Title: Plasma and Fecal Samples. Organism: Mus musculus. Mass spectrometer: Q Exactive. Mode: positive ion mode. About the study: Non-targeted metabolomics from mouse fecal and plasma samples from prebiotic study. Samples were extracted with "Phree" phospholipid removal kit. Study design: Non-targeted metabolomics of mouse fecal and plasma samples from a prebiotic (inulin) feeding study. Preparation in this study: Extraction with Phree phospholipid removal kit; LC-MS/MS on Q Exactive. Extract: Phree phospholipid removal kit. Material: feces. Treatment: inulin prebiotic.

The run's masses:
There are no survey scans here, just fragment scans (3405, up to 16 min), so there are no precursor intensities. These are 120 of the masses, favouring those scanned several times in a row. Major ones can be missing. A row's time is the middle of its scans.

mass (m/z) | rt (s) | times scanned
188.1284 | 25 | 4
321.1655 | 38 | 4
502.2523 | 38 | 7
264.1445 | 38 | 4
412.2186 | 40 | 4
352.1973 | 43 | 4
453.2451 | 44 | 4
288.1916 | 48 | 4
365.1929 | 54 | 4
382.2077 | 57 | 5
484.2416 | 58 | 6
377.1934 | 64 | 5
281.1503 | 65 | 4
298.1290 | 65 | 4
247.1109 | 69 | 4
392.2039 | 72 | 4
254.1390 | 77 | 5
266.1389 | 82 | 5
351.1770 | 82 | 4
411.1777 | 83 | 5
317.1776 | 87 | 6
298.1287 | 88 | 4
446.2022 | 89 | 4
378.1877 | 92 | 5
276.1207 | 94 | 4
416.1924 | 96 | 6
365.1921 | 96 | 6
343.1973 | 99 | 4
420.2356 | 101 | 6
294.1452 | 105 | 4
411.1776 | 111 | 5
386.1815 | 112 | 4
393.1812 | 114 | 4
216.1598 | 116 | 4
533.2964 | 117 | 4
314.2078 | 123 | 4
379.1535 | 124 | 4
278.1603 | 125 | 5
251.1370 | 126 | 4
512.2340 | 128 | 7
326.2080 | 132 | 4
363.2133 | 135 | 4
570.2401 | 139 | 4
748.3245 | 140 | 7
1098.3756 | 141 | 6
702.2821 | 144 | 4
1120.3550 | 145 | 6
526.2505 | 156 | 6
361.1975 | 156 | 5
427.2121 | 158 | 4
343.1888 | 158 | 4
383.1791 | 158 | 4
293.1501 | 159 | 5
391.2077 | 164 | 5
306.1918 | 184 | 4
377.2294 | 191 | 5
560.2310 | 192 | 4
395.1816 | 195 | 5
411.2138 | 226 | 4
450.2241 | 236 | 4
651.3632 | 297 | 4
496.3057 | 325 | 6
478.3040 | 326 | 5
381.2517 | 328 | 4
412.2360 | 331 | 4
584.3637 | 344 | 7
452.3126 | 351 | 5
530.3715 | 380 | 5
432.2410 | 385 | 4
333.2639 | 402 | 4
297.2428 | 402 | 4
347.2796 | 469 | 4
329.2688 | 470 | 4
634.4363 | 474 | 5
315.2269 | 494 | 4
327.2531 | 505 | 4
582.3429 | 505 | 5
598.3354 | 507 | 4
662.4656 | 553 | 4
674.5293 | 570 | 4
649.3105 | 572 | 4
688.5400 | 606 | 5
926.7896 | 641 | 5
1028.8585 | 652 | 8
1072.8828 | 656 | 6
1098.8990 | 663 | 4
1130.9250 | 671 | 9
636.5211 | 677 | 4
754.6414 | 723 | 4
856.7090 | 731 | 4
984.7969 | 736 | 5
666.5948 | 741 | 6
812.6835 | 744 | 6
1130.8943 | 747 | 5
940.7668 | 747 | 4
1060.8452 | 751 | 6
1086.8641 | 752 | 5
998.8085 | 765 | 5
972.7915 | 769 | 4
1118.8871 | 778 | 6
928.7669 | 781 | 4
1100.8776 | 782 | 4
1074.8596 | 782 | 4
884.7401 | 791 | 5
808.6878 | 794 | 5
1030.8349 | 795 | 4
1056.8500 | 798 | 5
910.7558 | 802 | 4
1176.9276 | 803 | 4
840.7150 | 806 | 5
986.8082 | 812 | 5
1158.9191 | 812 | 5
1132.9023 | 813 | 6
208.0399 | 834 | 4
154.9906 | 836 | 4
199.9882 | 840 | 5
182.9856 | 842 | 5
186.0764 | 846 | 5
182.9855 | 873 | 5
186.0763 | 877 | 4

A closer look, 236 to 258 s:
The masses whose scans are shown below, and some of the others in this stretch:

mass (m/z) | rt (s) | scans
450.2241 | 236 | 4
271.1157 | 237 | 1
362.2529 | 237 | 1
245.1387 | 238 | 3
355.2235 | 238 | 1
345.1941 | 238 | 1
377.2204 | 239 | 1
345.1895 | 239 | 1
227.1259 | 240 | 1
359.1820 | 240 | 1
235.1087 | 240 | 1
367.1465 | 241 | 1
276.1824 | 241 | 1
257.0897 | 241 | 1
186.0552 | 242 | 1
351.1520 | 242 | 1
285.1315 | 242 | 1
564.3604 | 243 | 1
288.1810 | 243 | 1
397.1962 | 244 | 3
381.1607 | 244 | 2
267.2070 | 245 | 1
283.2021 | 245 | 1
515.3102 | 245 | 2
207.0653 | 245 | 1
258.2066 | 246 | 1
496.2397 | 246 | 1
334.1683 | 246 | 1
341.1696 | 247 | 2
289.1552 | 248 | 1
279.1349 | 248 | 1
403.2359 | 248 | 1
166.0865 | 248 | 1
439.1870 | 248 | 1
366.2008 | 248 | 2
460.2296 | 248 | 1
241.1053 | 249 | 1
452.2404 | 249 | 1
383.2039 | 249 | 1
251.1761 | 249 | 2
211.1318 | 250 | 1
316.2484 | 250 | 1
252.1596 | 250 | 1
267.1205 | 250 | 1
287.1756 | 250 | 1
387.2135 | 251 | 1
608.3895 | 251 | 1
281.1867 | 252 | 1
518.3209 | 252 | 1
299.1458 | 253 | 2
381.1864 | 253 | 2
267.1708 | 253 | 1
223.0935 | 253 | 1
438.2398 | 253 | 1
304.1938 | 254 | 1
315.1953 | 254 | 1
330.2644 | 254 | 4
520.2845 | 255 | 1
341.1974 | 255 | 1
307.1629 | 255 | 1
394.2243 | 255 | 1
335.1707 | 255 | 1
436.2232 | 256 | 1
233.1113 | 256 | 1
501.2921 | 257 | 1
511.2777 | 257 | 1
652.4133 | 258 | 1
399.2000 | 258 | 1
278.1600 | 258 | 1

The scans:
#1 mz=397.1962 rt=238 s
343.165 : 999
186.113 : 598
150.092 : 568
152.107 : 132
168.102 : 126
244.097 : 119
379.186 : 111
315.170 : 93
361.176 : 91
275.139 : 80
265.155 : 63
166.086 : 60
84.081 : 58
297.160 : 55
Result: C19H29N2O7+; most likely C19H28N2O7 as [M+H]+. No structure assigned. Estimated probability 0.92.
Peak assignments: m/z 84.081 C5H10N+; m/z 150.092 C9H12NO+; m/z 152.107 C9H14NO+; m/z 166.086 C9H12NO2+; m/z 168.102 C9H14NO2+; m/z 186.113 C9H16NO3+; m/z 265.155 C14H21N2O3+; m/z 275.139 C15H19N2O3+; m/z 297.160 C18H21N2O2+; m/z 315.170 C18H23N2O3+; m/z 343.165 C19H23N2O4+ (3 H2O lost); m/z 361.176 C19H25N2O5+ (2 H2O lost); m/z 379.186 C19H27N2O6+ (H2O lost)

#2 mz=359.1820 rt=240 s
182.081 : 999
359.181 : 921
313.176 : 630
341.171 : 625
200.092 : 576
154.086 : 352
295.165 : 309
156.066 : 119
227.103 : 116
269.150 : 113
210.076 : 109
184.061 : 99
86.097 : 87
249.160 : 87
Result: C16H27N2O7+; most likely C16H26N2O7 as [M+H]+. No structure assigned. Estimated probability 0.96.
Peak assignments: m/z 86.097 C5H12N+; m/z 154.086 C8H12NO2+; m/z 156.066 C7H10NO3+; m/z 182.081 C9H12NO3+; m/z 184.061 C8H10NO4+; m/z 200.092 C9H14NO4+; m/z 210.076 C10H12NO4+; m/z 227.103 C10H15N2O4+; m/z 249.160 C14H21N2O2+; m/z 269.150 C13H21N2O4+ (C3H6O3 lost); m/z 295.165 C15H23N2O4+ (CH2O2 + H2O lost); m/z 313.176 C15H25N2O5+ (CH2O2 lost); m/z 341.171 C16H25N2O6+ (H2O lost); m/z 359.181 precursor

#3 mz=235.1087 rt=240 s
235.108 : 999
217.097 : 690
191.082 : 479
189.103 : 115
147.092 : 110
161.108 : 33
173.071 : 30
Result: Ion formula C12H15N2O3+; adduct and structure open. Estimated probability 1.00.
Peak assignments: m/z 147.092 C9H11N2+ (C3H4O3 lost); m/z 161.108 C10H13N2+ (C2H2O3 lost); m/z 173.071 C10H9N2O+ (C2H6O2 lost); m/z 189.103 C11H13N2O+ (CH2O2 lost); m/z 191.082 C10H11N2O2+ (C2H4O lost); m/z 217.097 C12H13N2O2+ (H2O lost); m/z 235.108 precursor

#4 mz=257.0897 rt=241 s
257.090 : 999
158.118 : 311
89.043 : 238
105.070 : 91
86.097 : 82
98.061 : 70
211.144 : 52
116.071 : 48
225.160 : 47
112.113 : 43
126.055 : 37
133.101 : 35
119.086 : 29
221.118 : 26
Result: Ion formula C12H14N2NaO3+; adduct and structure open. Another ion of the same compound would help confirm this.

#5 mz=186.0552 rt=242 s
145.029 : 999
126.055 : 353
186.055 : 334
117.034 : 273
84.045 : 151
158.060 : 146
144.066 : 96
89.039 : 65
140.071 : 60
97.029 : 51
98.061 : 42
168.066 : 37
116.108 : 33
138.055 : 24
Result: Ion formula C11H8NO2+; adduct and structure open. Estimated probability 0.97.
Peak assignments: m/z 89.039 C7H5+ (C4H3NO2 lost); m/z 97.029 C5H5O2+ (C6H3N lost); m/z 117.034 C8H5O+ (C3H3NO lost); m/z 145.029 C9H5O2+ (C2H3N lost); m/z 158.060 C10H8NO+ (CO lost); m/z 186.055 precursor

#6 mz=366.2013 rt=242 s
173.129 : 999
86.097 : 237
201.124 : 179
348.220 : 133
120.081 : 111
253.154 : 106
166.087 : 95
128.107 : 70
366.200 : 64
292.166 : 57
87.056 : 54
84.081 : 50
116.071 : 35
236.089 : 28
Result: Tentatively Ser-Leu-Phe, CC(C)CC(NC(=O)C(N)CO)C(=O)NC(Cc1ccccc1)C(=O)O or a related isomer (C18H27N3O5, [M+H]+). Estimated probability 0.52. Class: Polypeptides.
Peak assignments: m/z 84.081 C5H10N+; m/z 86.097 C5H12N+; m/z 87.056 C3H7N2O+; m/z 120.081 C8H10N+; m/z 128.107 C7H14NO+; m/z 166.087 C9H12NO2+; m/z 173.129 C8H17N2O2+; m/z 201.124 C9H17N2O3+; m/z 253.154 C13H21N2O3+; m/z 292.166 C15H22N3O3+ (C3H6O2 lost); m/z 366.200 precursor
Structure candidates for C18H27N3O5 [M+H]+, most likely first: Ser-Leu-Phe, CC(C)CC(NC(=O)C(N)CO)C(=O)NC(Cc1ccccc1)C(=O)O: 26%; Ser-Ile-Phe, CCC(C)C(NC(=O)C(N)CO)C(=O)NC(Cc1ccccc1)C(=O)O: 7%; not listed: 67%

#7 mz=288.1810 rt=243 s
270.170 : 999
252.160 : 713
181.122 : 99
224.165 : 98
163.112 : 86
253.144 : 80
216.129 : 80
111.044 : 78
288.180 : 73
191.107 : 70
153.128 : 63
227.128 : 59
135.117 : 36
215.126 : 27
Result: C14H26NO5+; most likely C14H25NO5 as [M+H]+. No structure assigned. Estimated probability 0.95.
Peak assignments: m/z 111.044 C6H7O2+; m/z 153.128 C10H17O+; m/z 163.112 C11H15O+; m/z 181.122 C11H17O2+; m/z 191.107 C12H15O2+; m/z 224.165 C13H22NO2+ (CH2O2 + H2O lost); m/z 227.128 C12H19O4+ (C2H7NO lost); m/z 252.160 C14H22NO3+ (2 H2O lost); m/z 253.144 C14H21O4+ (H2O + NH3 lost); m/z 270.170 C14H24NO4+ (H2O lost); m/z 288.180 precursor
Structure candidates for C14H25NO5 [M+H]+, most likely first: O=C(O)CCCCCCCC(=O)CCC(=O)NCCO: 15%; not listed: 85%

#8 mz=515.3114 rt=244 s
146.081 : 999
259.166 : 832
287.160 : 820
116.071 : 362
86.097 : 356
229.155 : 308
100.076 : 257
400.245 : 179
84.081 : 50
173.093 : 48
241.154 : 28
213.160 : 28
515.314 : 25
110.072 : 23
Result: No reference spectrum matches. Candidate ion formulas, none certain: C29H43N2O6+, score 0.67. Under C29H43N2O6+: assigned product ions: 287.160 C13H23N2O5+, 259.166 C12H23N2O4+, 229.155 C11H21N2O3+, 173.093 C7H13N2O3+, 146.081 C6H12NO3+, 116.071 C5H10NO2+, 100.076 C5H10NO+, 86.097 C5H12N+, 84.081 C5H10N+.

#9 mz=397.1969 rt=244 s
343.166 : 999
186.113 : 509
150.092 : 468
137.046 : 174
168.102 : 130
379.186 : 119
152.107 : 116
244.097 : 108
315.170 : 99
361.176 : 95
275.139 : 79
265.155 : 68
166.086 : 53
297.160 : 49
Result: C19H29N2O7+; most likely C19H28N2O7 as [M+H]+. No structure assigned. Estimated probability 0.92.
Peak assignments: m/z 150.092 C9H12NO+; m/z 152.107 C9H14NO+; m/z 166.086 C9H12NO2+; m/z 168.102 C9H14NO2+; m/z 186.113 C9H16NO3+; m/z 265.155 C14H21N2O3+; m/z 275.139 C15H19N2O3+; m/z 297.160 C18H21N2O2+; m/z 315.170 C18H23N2O3+; m/z 343.166 C19H23N2O4+ (3 H2O lost); m/z 361.176 C19H25N2O5+ (2 H2O lost); m/z 379.186 C19H27N2O6+ (H2O lost)

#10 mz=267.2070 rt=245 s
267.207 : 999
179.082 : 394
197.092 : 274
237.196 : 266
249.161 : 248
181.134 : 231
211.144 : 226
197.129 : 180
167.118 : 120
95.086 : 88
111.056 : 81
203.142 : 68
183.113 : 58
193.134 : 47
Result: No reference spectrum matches. No confident formula. Losses from the precursor: CH2O to 237.196, C4H8 to 211.144. By mass alone: 111.056 C5H7N2O+, 95.086 C7H11+.

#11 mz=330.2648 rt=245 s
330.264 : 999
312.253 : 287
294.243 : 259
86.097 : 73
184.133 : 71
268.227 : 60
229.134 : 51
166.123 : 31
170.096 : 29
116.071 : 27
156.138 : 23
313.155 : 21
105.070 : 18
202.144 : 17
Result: C18H36NO4+; most likely C18H35NO4 as [M+H]+. No structure assigned. Estimated probability 0.80.
Peak assignments: m/z 86.097 C5H12N+; m/z 105.070 C8H9+; m/z 116.071 C5H10NO2+; m/z 156.138 C9H18NO+; m/z 166.123 C10H16NO+; m/z 184.133 C10H18NO2+; m/z 202.144 C10H20NO3+; m/z 268.227 C16H30NO2+ (C2H6O2 lost); m/z 294.243 C18H32NO2+ (2 H2O lost); m/z 312.253 C18H34NO3+ (H2O lost); m/z 330.264 precursor

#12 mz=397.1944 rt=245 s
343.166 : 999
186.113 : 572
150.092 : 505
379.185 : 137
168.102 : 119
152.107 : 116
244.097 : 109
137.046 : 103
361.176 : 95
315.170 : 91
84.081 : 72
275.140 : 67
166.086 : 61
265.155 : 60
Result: C19H29N2O7+; most likely C19H28N2O7 as [M+H]+. No structure assigned. Estimated probability 0.92.
Peak assignments: m/z 84.081 C5H10N+; m/z 150.092 C9H12NO+; m/z 152.107 C9H14NO+; m/z 166.086 C9H12NO2+; m/z 168.102 C9H14NO2+; m/z 186.113 C9H16NO3+; m/z 265.155 C14H21N2O3+; m/z 275.140 C15H19N2O3+; m/z 315.170 C18H23N2O3+; m/z 343.166 C19H23N2O4+ (3 H2O lost); m/z 361.176 C19H25N2O5+ (2 H2O lost)

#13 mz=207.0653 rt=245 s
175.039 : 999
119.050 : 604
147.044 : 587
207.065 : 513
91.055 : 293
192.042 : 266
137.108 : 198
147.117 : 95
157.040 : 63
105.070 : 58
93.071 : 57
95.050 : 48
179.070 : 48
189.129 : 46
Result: Ion formula C11H11O4+; adduct and structure open. Estimated probability 1.00.
Peak assignments: m/z 91.055 C7H7+; m/z 93.071 C7H9+; m/z 95.050 C6H7O+; m/z 105.070 C8H9+; m/z 119.050 C8H7O+ (C3H4O3 lost); m/z 147.044 C9H7O2+ (C2H4O2 lost); m/z 175.039 C10H7O3+ (CH4O lost); m/z 179.070 C10H11O3+ (CO lost); m/z 192.042 C10H8O4+•; m/z 207.065 precursor

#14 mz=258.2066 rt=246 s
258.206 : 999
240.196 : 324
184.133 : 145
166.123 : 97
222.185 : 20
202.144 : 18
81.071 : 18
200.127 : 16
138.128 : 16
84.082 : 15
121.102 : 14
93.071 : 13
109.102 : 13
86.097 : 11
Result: C14H28NO3+; most likely C14H27NO3 as [M+H]+. No structure assigned. Estimated probability 0.96.
Peak assignments: m/z 81.071 C6H9+; m/z 84.082 C5H10N+; m/z 121.102 C9H13+; m/z 138.128 C9H16N+; m/z 184.133 C10H18NO2+ (C4H10O lost); m/z 202.144 C10H20NO3+ (C4H8 lost); m/z 222.185 C14H24NO+ (2 H2O lost); m/z 240.196 C14H26NO2+ (H2O lost); m/z 258.206 precursor

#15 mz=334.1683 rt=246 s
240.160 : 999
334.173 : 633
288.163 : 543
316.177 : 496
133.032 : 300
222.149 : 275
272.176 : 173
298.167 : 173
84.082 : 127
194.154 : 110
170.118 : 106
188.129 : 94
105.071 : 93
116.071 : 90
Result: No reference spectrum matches. No confident formula. Losses from the precursor: CH2O2 to 288.163. By mass alone: 116.071 C5H10NO2+, 105.071 C8H9+, 84.082 C5H10N+.

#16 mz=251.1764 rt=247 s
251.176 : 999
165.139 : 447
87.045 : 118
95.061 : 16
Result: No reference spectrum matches. Candidate ion formulas, none certain: C14H23N2O2+, score 0.52. The first would be C14H22N2O2 as [M+H]+. Under C14H23N2O2+: assigned ions: 165.139 C10H17N2+, 87.045 C4H7O2+.

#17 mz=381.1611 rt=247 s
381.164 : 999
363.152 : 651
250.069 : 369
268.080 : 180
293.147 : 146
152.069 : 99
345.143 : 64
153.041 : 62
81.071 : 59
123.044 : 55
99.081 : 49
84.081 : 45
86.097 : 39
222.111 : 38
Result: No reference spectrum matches. No confident formula. Losses from the precursor: H2O to 363.152. By mass alone: 123.044 C7H7O2+, 99.081 C6H11O+, 86.097 C5H12N+, 84.081 C5H10N+, 81.071 C6H9+.

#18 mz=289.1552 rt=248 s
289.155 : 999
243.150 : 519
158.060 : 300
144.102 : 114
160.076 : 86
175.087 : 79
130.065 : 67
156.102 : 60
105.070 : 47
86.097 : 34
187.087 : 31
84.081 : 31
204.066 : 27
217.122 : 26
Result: C16H21N2O3+; most likely C16H20N2O3 as [M+H]+. No structure assigned. Estimated probability 0.80.
Peak assignments: m/z 84.081 C5H10N+; m/z 86.097 C5H12N+; m/z 105.070 C8H9+; m/z 130.065 C9H8N+; m/z 144.102 C7H14NO2+; m/z 156.102 C8H14NO2+; m/z 158.060 C10H8NO+; m/z 160.076 C10H10NO+; m/z 175.087 C10H11N2O+; m/z 187.087 C11H11N2O+; m/z 204.066 C11H10NO3+ (C5H11N lost); m/z 217.122 C14H17O2+ (C2H4N2O lost); m/z 243.150 C15H19N2O+ (CH2O2 lost); m/z 289.155 precursor

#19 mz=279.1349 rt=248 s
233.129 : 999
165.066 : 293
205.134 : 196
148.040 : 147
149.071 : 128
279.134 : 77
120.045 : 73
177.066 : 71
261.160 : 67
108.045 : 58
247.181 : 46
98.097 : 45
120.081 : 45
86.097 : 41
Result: Ion formula C14H19N2O4+; adduct and structure open. Estimated probability 0.99.
Peak assignments: m/z 86.097 C5H12N+; m/z 98.097 C6H12N+; m/z 108.045 C6H6NO+; m/z 120.045 C7H6NO+; m/z 120.081 C8H10N+; m/z 148.040 C8H6NO2+; m/z 149.071 C8H9N2O+; m/z 165.066 C8H9N2O2+; m/z 177.066 C9H9N2O2+; m/z 205.134 C12H17N2O+ (C2H2O3 lost); m/z 233.129 C13H17N2O2+ (CH2O2 lost); m/z 279.134 precursor

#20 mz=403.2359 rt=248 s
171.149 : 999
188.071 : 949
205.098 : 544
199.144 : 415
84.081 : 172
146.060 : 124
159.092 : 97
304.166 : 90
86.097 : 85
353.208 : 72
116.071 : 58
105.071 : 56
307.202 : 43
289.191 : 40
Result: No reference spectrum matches. No confident formula. By mass alone: 159.092 C10H11N2+, 116.071 C5H10NO2+, 105.071 C8H9+, 86.097 C5H12N+, 84.081 C5H10N+. Often a marker: 84.081 (lysine or pipecolate immonium); isomers are possible.

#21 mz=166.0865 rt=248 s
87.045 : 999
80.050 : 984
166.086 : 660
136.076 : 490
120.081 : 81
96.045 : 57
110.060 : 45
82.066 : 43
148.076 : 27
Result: Ion formula C9H12NO2+; adduct and structure open. Estimated probability 1.00.
Peak assignments: m/z 80.050 C5H6N+ (C4H6O2 lost); m/z 82.066 C5H8N+ (C4H4O2 lost); m/z 87.045 C4H7O2+ (C5H5N lost); m/z 96.045 C5H6NO+ (C4H6O lost); m/z 110.060 C6H8NO+ (C3H4O lost); m/z 120.081 C8H10N+ (CH2O2 lost); m/z 136.076 C8H10NO+ (CH2O lost); m/z 166.086 precursor

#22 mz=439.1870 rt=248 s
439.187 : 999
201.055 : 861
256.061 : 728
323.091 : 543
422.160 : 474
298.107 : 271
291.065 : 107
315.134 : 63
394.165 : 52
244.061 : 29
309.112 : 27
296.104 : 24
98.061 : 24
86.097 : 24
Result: Ion formula C24H27N2O6+; adduct and structure open. Estimated probability 0.97.
Peak assignments: m/z 201.055 C12H9O3+; m/z 256.061 C14H10NO4+; m/z 291.065 C18H11O4+; m/z 298.107 C17H16NO4+; m/z 315.134 C17H19N2O4+; m/z 323.091 C19H15O5+; m/z 394.165 C23H24NO5+ (CH3NO lost); m/z 422.160 C24H24NO6+ (NH3 lost); m/z 439.187 precursor

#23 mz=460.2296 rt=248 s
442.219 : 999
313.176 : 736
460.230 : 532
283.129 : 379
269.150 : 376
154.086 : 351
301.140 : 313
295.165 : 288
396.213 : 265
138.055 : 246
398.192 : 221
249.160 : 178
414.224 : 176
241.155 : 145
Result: Ion C20H34N3O9+; neutral C20H33N3O9, RDBE 6; structure open.
Peak assignments: m/z 138.055 C7H8NO2+; m/z 154.086 C8H12NO2+; m/z 241.155 C12H21N2O3+; m/z 249.160 C14H21N2O2+; m/z 269.150 C13H21N2O4+; m/z 283.129 C13H19N2O5+; m/z 295.165 C15H23N2O4+; m/z 301.140 C13H21N2O6+; m/z 313.176 C15H25N2O5+; m/z 396.213 C19H30N3O6+ (CH2O2 + H2O lost); m/z 398.192 C18H28N3O7+ (C2H6O2 lost); m/z 414.224 C19H32N3O7+ (CH2O2 lost); m/z 442.219 C20H32N3O8+ (H2O lost); m/z 460.230 precursor

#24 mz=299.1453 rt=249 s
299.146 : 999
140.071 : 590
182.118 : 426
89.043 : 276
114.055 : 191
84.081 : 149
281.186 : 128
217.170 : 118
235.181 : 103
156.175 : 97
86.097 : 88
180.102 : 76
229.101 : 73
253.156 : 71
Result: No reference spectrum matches. No confident formula. By mass alone: 86.097 C5H12N+, 84.081 C5H10N+. Often a marker: 84.081 (lysine or pipecolate immonium); isomers are possible.

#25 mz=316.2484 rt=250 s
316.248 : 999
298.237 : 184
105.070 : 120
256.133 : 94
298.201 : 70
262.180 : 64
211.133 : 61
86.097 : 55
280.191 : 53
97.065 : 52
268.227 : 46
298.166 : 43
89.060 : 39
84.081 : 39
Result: Ion formula C17H34NO4+; adduct and structure open. Estimated probability 0.96.
Peak assignments: m/z 84.081 C5H10N+; m/z 86.097 C5H12N+; m/z 97.065 C6H9O+; m/z 105.070 C8H9+; m/z 268.227 C16H30NO2+ (CH4O2 lost); m/z 298.237 C17H32NO3+ (H2O lost); m/z 316.248 precursor

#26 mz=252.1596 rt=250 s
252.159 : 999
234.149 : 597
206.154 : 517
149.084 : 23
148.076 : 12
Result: C14H22NO3+; most likely C14H21NO3 as [M+H]+. No structure assigned. Estimated probability 0.93.
Peak assignments: m/z 206.154 C13H20NO+ (CH2O2 lost); m/z 234.149 C14H20NO2+ (H2O lost); m/z 252.159 precursor
Structure candidates for C14H21NO3 [M+H]+, most likely first: CC(C)CC(NCCc1ccc(O)cc1)C(=O)O: 10%; 8-(5-hydroxy-6-methyl-2-pyridinyl)octanoic acid, Cc1nc(CCCCCCCC(=O)O)ccc1O: 6%; 2-[(2-hydroxy-2-phenylethyl)amino]-4-methylpentanoic acid, CC(C)CC(NCC(O)c1ccccc1)C(=O)O: 5%; not listed: 79%

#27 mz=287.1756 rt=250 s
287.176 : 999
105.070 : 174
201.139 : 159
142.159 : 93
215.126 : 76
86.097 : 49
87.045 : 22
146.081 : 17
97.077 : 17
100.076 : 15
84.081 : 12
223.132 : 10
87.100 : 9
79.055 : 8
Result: Best ion formula, uncertain: C17H23N2O2+. Estimated probability 0.59.
Peak assignments: m/z 79.055 C6H7+; m/z 84.081 C5H10N+; m/z 86.097 C5H12N+; m/z 87.045 C4H7O2+; m/z 97.077 C5H9N2+; m/z 100.076 C5H10NO+; m/z 105.070 C8H9+; m/z 201.139 C13H17N2+ (C4H6O2 lost); m/z 287.176 precursor

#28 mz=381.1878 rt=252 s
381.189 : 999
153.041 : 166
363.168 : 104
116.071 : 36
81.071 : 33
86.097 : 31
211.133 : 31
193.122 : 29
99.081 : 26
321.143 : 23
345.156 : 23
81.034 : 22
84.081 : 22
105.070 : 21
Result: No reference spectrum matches. No confident formula. By mass alone: 116.071 C5H10NO2+, 105.070 C8H9+, 99.081 C6H11O+, 86.097 C5H12N+, 84.081 C5H10N+, 81.071 C6H9+, 81.034 C5H5O+. Often a marker: 86.097 (leucine or isoleucine immonium); isomers are possible.

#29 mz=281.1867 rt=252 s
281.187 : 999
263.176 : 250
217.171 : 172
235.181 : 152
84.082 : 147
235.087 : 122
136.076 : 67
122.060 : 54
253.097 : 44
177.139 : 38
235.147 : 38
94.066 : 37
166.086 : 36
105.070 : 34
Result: Best ion formula, uncertain: C15H25N2O3+. Estimated probability 0.83.
Peak assignments: m/z 84.082 C5H10N+; m/z 94.066 C6H8N+; m/z 105.070 C8H9+; m/z 122.060 C7H8NO+; m/z 136.076 C8H10NO+; m/z 166.086 C9H12NO2+; m/z 177.139 C11H17N2+; m/z 217.171 C14H21N2+ (CH2O2 + H2O lost); m/z 235.181 C14H23N2O+ (CH2O2 lost); m/z 263.176 C15H23N2O2+ (H2O lost); m/z 281.187 precursor

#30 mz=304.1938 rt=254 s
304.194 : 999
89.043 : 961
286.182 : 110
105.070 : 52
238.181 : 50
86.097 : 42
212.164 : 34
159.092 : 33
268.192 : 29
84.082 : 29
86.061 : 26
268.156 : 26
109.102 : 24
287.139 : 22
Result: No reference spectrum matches. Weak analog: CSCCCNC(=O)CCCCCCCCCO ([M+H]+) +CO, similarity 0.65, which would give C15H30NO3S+. Candidate ion formulas, none certain: C15H30NO3S+, score 0.90. The first would be C15H29NO3S as [M+H]+. Under C15H30NO3S+: peaks explained: 238.181 C14H24NO2+, 105.070 C8H9+, 89.043 C4H9S+, 86.097 C5H12N+.

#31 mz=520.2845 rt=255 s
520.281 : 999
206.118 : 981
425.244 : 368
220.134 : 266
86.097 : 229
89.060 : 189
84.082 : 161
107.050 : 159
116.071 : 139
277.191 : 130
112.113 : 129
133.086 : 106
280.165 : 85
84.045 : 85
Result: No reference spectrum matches. No confident formula. By mass alone: 133.086 C6H13O3+, 116.071 C5H10NO2+, 112.113 C7H14N+, 107.050 C7H7O+, 89.060 C4H9O2+, 86.097 C5H12N+, 84.082 C5H10N+, 84.045 C4H6NO+. Often a marker: 89.060 (polyethylene glycol unit), 86.097 (leucine or isoleucine immonium), 84.082 (lysine or pipecolate immonium); isomers are possible.

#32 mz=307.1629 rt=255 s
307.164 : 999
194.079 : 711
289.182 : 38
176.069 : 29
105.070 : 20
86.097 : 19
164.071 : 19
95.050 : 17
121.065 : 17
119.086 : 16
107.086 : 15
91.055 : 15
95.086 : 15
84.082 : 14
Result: C14H24N2NaO4+; most likely C14H24N2O4 as [M+Na]+. No structure assigned. Estimated probability 0.71.
Peak assignments: m/z 176.069 C8H11NNaO2+; m/z 194.079 C8H13NNaO3+; m/z 307.164 precursor

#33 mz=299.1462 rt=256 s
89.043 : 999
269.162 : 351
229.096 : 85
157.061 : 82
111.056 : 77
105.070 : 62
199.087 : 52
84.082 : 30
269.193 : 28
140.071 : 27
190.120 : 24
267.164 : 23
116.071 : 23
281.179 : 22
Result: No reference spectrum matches. No confident formula. By mass alone: 105.070 C8H9+.

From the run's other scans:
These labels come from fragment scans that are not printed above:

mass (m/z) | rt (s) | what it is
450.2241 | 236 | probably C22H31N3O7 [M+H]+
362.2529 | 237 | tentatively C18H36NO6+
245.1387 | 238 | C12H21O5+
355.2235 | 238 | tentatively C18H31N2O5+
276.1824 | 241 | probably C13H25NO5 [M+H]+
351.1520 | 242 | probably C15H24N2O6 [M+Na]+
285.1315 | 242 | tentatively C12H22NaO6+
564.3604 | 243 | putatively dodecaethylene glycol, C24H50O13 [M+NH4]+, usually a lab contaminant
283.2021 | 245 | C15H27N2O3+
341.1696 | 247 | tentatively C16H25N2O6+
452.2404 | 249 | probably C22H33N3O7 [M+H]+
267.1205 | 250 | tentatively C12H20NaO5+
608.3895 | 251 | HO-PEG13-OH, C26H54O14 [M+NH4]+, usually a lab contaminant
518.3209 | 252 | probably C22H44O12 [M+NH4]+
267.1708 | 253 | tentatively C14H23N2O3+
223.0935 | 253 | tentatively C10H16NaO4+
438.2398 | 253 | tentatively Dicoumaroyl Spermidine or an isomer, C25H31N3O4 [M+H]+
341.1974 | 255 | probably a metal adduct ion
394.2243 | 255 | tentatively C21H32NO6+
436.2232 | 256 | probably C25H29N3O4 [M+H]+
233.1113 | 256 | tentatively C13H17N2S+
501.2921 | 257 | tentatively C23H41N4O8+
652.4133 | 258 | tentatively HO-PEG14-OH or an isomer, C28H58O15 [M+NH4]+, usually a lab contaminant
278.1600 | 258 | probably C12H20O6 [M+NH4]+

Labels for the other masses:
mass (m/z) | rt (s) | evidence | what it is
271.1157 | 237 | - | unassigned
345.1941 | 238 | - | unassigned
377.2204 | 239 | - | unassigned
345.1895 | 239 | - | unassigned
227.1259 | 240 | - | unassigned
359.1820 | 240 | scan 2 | probably C16H26N2O7 [M+H]+
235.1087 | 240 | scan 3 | C12H15N2O3+
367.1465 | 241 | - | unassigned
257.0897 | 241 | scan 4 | probably C12H14N2NaO3+
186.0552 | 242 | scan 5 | C11H8NO2+
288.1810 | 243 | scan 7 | probably C14H25NO5 [M+H]+
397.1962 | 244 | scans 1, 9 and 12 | probably C19H28N2O7 [M+H]+
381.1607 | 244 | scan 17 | unassigned
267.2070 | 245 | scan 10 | unassigned
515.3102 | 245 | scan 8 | unassigned
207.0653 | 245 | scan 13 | C11H11O4+
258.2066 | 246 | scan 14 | probably C14H27NO3 [M+H]+
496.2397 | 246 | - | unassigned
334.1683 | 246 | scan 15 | unassigned
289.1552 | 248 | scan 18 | probably C16H20N2O3 [M+H]+
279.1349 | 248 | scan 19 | C14H19N2O4+
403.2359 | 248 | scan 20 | unassigned
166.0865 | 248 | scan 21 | C9H12NO2+
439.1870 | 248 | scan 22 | C24H27N2O6+
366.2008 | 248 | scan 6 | tentatively Ser-Leu-Phe or an isomer, C18H27N3O5 [M+H]+
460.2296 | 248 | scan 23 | C20H34N3O9+
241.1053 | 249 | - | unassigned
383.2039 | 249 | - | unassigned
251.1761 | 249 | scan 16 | unassigned
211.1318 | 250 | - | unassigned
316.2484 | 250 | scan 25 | C17H34NO4+
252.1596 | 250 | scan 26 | probably C14H21NO3 [M+H]+
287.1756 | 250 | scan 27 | tentatively C17H23N2O2+
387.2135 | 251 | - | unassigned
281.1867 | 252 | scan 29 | tentatively C15H25N2O3+
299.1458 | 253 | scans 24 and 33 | unassigned
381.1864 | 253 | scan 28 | unassigned
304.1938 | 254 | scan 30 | unassigned
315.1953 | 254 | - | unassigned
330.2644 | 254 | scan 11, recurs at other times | probably C18H35NO4 [M+H]+ (perhaps background, or a peak's tail)
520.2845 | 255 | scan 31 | unassigned
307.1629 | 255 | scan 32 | probably C14H24N2O4 [M+Na]+
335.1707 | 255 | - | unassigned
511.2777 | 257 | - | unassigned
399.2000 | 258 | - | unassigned